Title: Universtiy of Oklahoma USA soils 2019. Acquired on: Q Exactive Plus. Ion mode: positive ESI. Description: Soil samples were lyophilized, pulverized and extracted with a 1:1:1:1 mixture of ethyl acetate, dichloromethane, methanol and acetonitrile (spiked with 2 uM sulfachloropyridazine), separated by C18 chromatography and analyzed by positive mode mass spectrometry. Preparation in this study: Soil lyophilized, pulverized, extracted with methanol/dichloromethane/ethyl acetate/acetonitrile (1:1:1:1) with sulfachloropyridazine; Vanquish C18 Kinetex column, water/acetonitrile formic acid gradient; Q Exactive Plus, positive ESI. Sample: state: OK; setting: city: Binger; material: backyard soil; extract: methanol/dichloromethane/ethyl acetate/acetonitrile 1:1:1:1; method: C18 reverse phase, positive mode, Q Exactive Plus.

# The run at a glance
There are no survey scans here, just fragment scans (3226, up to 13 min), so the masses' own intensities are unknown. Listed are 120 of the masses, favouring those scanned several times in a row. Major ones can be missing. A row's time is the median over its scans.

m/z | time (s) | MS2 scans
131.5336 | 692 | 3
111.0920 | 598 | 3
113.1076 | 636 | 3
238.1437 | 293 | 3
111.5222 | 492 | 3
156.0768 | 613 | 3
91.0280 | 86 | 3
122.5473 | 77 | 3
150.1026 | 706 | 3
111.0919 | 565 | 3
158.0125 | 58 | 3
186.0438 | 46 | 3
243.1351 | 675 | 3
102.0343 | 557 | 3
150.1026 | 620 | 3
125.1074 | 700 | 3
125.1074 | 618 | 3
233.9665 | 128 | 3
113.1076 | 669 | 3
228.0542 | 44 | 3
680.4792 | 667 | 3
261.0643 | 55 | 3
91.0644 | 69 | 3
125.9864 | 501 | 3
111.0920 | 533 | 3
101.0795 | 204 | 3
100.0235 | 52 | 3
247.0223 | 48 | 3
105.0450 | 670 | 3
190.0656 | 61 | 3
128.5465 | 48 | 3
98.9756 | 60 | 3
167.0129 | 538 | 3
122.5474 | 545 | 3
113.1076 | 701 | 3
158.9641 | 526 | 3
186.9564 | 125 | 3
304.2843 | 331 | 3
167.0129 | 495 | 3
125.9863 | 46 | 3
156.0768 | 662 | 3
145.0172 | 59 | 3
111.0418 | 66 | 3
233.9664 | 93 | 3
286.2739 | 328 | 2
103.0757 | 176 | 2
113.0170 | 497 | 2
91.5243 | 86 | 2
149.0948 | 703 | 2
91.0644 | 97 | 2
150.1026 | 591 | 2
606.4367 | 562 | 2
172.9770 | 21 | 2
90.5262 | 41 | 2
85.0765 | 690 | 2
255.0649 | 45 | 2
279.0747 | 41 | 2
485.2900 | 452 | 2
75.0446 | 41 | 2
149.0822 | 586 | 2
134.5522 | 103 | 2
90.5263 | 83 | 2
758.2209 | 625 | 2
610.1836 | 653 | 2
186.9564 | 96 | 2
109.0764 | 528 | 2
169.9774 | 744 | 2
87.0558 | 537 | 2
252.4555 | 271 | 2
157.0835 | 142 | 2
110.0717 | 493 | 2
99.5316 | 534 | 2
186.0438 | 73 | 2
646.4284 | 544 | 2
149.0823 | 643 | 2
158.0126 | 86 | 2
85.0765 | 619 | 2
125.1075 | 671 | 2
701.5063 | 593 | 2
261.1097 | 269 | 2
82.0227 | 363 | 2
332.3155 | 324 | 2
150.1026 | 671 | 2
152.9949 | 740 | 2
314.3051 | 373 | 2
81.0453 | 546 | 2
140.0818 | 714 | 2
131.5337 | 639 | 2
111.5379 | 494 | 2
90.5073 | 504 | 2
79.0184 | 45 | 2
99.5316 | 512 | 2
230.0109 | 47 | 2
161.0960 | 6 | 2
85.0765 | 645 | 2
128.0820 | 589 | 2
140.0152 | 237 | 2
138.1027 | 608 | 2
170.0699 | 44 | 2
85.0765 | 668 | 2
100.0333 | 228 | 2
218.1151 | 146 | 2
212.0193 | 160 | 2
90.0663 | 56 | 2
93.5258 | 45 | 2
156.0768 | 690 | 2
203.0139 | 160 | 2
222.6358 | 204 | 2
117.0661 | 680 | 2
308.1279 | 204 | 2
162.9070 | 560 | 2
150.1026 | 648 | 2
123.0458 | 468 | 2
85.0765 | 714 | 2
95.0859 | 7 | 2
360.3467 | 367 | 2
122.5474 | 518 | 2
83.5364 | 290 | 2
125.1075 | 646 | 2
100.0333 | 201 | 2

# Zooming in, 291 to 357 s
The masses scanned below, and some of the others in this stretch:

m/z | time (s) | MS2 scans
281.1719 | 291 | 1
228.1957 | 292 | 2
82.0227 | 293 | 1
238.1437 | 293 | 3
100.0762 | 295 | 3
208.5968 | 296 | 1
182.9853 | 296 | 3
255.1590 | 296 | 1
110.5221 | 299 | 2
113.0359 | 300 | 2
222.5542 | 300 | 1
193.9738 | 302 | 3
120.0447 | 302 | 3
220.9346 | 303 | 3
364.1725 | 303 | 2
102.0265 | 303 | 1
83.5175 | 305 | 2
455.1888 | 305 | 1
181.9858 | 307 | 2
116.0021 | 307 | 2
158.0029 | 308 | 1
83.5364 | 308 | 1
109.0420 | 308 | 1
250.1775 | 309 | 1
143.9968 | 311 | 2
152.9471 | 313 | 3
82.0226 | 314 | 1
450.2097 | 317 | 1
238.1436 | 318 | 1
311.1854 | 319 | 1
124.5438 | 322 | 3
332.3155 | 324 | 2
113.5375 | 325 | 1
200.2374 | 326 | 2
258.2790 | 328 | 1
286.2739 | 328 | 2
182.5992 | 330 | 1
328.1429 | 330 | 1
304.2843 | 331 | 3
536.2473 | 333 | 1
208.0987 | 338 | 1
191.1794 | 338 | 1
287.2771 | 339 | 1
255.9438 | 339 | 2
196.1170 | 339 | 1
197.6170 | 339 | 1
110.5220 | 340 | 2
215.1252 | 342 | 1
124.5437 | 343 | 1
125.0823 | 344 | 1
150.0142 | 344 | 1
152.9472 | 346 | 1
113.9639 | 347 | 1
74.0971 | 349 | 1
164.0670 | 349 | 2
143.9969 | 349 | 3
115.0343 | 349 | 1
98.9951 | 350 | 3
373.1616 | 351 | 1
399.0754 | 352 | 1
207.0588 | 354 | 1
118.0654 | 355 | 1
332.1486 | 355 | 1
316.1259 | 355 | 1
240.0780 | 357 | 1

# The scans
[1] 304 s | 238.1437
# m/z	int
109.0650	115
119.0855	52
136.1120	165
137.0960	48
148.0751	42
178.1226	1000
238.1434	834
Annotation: Ion C13H20NO3+, likely [M+H]+ of C13H19NO3; structure open. Class: Azoles.
Peak formulas, by exact mass:
109.0650: C7H9O+
119.0855: C9H11+
136.1120: C9H14N+
137.0960: C9H13O+
148.0751: C9H10NO+ (loss of C4H10O2)
178.1226: C11H16NO+ (loss of C2H4O2)
238.1434: C13H20NO3+ (precursor)

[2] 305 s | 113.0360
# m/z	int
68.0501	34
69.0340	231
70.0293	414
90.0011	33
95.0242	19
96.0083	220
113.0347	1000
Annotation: Tentatively Uracil, O=c1cc[nH]c(=O)[nH]1 (C4H4N2O2, [M+H]+).
Peak formulas, by exact mass:
70.0293: C3H4NO+ (loss of HNCO)
95.0242: C4H3N2O+ (loss of H2O)
96.0083: C4H2NO2+ (loss of NH3)
113.0347: C4H5N2O2+ (precursor)
Ranked candidates for C4H4N2O2 [M+H]+:
Uracil, O=c1cc[nH]c(=O)[nH]1 (0.52)
not listed (0.48)

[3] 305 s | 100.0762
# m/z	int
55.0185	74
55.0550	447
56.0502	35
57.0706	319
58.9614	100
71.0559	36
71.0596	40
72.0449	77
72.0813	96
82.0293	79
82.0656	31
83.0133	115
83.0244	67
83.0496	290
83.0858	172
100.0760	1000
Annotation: Ion C5H10NO+, likely [M+H]+ of C5H9NO; structure open.
Peak formulas, by exact mass:
55.0185: C3H3O+ (loss of C2H7N)
55.0550: C4H7+ (loss of CH3NO)
56.0502: C3H6N+ (loss of C2H4O)
57.0706: C4H9+ (loss of HNCO)
72.0449: C3H6NO+ (loss of C2H4)
72.0813: C4H10N+ (loss of CO)
82.0656: C5H8N+ (loss of H2O)
83.0496: C5H7O+ (loss of NH3)
100.0760: C5H10NO+ (precursor)

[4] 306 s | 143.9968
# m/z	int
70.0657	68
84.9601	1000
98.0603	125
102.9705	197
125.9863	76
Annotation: Probably not a sample metabolite as such: calcium adduct ion, CaC3H6NO3+.

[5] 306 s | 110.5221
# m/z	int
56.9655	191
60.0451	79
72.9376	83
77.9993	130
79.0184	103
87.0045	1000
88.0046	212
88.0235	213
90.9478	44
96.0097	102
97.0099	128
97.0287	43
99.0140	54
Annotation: No formula scored well. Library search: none.

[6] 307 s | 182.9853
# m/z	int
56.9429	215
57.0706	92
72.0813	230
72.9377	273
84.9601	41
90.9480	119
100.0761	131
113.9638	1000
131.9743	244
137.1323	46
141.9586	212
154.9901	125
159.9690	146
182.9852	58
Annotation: Probably not a sample metabolite as such: iron adduct ion, FeC5H7N2O2+.

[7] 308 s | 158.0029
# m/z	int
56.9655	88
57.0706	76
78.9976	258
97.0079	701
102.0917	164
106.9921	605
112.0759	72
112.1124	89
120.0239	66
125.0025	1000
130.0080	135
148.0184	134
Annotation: Losses from the precursor: CO to 130.0080. No formula scored well. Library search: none.

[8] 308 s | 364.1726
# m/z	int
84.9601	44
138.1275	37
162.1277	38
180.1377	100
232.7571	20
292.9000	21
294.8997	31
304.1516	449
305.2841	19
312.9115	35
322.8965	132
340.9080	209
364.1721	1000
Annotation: Best ion formula, uncertain: C17H27NNaO6+.
Peak formulas, by exact mass:
138.1275: C9H16N+
162.1277: C11H16N+
180.1377: C11H18NO+
304.1516: C15H23NNaO4+ (loss of C2H4O2)
364.1721: C17H27NNaO6+ (precursor)

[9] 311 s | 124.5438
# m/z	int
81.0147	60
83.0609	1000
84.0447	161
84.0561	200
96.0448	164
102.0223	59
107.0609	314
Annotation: No formula scored well. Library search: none.

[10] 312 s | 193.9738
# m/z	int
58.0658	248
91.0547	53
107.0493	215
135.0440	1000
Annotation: No formula scored well. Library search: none.

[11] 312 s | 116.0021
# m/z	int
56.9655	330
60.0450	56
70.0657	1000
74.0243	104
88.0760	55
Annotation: No formula scored well. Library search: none.

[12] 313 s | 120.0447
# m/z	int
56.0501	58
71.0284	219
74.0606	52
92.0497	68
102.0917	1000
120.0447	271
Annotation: Best ion formula, uncertain: C7H6NO+. The call may need more than this one scan.

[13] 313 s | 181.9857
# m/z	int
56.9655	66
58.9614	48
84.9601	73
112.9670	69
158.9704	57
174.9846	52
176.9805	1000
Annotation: Likely inorganic or metal-containing ion.

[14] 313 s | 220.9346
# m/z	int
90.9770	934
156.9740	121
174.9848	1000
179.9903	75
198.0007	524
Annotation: Likely inorganic or metal-containing ion.

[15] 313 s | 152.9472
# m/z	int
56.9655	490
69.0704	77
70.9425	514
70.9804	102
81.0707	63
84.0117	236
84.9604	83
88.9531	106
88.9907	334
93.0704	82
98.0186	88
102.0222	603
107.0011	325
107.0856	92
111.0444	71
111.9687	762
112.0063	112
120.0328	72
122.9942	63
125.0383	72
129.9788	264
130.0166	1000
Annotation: No formula scored well. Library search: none.

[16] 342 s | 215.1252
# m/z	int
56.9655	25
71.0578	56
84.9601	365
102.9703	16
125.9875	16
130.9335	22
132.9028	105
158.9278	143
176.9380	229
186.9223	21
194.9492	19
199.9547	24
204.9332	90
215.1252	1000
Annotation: Likely inorganic or metal-containing ion.

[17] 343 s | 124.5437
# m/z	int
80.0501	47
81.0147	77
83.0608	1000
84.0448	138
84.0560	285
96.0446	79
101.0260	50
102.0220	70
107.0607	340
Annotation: No formula scored well. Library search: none.

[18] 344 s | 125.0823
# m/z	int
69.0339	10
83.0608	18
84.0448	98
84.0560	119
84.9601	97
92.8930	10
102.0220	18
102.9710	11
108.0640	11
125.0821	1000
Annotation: Ion formula C5H9N4+; adduct and structure open.

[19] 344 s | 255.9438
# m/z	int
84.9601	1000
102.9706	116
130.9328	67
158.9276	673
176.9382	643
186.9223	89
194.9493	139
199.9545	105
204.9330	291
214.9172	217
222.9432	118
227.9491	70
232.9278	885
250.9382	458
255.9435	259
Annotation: Likely inorganic or metal-containing ion.

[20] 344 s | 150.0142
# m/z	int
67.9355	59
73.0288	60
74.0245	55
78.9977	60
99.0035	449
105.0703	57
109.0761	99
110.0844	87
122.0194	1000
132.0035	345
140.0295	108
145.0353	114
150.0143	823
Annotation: Losses from the precursor: H2O to 132.0035, CO to 122.0194. No formula scored well. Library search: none.

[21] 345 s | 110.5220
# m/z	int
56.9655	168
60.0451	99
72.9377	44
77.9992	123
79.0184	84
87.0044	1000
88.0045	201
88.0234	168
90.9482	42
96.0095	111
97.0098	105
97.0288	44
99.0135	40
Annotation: No formula scored well. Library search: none.

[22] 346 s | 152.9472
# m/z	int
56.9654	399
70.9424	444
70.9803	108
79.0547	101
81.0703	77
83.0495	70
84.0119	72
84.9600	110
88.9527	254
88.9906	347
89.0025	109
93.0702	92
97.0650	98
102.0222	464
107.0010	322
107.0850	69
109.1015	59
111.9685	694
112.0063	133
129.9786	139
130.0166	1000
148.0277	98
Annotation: No formula scored well. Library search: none.

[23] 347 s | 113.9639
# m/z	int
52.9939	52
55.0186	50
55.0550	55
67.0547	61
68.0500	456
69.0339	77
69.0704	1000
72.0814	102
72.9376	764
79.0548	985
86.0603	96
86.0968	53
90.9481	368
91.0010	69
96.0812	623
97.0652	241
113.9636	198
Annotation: Probably not a sample metabolite as such: iron adduct ion, FeC2H4NO+.

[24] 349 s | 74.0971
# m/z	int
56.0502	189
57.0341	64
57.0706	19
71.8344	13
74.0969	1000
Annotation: Best ion formula, uncertain: C4H12N+.

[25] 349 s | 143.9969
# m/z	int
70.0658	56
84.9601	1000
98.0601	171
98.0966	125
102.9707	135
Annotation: No formula scored well. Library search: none.

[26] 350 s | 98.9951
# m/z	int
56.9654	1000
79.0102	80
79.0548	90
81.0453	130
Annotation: Likely inorganic or metal-containing ion. A better scan would help confirm this.

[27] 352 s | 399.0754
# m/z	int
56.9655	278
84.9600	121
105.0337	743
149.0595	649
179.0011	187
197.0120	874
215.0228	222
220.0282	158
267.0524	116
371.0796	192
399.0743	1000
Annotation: Losses from the precursor: CO to 371.0796. Tentative formulas, best first: C18H15N4O5S+, score 0.09. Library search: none.

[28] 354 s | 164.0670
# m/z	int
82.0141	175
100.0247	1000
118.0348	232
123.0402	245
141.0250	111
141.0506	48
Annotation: Probably not a sample metabolite as such: magnesium adduct ion, MgC6H10N3O+.

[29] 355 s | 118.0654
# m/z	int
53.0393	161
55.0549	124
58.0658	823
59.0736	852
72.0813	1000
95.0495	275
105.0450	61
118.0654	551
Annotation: Ion formula C8H8N+; adduct and structure open.

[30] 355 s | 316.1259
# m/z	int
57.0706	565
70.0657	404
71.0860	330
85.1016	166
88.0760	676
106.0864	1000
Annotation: Small ions: 106.0864 C4H12NO2+, 88.0760 C4H10NO+, 85.1016 C6H13+, 71.0860 C5H11+, 70.0657 C4H8N+, 57.0706 C4H9+. No formula scored well. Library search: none.

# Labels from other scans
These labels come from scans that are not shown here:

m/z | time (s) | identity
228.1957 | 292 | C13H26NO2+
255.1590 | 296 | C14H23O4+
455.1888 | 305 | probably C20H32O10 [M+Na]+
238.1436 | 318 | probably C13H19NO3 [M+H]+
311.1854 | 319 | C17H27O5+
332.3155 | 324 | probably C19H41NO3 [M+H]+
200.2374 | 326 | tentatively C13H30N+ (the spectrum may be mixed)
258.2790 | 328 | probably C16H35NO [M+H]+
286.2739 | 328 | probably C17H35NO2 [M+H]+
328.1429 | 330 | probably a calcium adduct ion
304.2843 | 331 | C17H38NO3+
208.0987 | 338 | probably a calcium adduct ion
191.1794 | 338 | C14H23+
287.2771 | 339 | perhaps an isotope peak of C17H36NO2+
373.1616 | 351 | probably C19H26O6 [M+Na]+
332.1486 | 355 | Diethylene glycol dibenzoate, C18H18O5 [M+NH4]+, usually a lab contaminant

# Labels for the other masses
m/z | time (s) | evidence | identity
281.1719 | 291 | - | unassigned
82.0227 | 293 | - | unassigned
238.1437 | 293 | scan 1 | probably C13H19NO3 [M+H]+
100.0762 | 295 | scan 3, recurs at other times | probably C5H9NO [M+H]+ (perhaps background, or a peak's tail)
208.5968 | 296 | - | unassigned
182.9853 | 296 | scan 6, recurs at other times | probably an iron adduct ion (perhaps background, or a peak's tail)
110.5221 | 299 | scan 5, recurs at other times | unassigned (perhaps background, or a peak's tail)
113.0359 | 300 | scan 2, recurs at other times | tentatively Uracil, C4H4N2O2 [M+H]+ (perhaps background, or a peak's tail)
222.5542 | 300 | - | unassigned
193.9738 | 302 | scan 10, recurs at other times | unassigned (perhaps background, or a peak's tail)
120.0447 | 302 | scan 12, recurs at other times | tentatively C7H6NO+ (perhaps background, or a peak's tail)
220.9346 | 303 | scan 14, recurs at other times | probably an inorganic or metal-containing ion (perhaps background, or a peak's tail)
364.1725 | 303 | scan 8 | tentatively C17H27NNaO6+
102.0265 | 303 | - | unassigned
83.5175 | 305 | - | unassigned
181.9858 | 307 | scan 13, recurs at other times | probably an inorganic or metal-containing ion (perhaps background, or a peak's tail)
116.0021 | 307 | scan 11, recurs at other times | unassigned (perhaps background, or a peak's tail)
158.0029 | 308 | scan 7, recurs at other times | unassigned (perhaps background, or a peak's tail)
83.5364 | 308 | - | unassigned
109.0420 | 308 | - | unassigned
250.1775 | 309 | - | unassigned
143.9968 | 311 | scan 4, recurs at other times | probably a calcium adduct ion (perhaps background, or a peak's tail)
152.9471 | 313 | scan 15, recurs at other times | unassigned (perhaps background, or a peak's tail)
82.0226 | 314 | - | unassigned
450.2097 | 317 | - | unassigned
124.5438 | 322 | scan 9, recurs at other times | unassigned (perhaps background, or a peak's tail)
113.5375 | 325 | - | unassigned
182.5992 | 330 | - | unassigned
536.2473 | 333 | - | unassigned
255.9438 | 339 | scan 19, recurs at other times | probably an inorganic or metal-containing ion (perhaps background, or a peak's tail)
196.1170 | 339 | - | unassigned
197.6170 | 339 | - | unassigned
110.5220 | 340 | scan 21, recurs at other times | unassigned (perhaps background, or a peak's tail)
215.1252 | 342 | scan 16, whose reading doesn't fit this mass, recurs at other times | unassigned (perhaps background, or a peak's tail)
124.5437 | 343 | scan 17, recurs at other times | unassigned (perhaps background, or a peak's tail)
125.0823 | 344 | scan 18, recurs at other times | probably C5H9N4+ (perhaps background, or a peak's tail)
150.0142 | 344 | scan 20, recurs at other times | unassigned (perhaps background, or a peak's tail)
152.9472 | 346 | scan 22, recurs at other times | unassigned (perhaps background, or a peak's tail)
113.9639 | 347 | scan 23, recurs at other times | probably an iron adduct ion (perhaps background, or a peak's tail)
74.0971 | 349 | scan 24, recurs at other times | tentatively C4H12N+ (perhaps background, or a peak's tail)
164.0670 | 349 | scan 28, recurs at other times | probably a magnesium adduct ion (perhaps background, or a peak's tail)
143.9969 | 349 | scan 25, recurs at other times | unassigned (perhaps background, or a peak's tail)
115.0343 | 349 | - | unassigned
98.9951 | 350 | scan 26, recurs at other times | probably an inorganic or metal-containing ion (perhaps background, or a peak's tail)
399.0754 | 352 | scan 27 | unassigned
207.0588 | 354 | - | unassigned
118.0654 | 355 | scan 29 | probably C8H8N+
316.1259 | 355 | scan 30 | unassigned
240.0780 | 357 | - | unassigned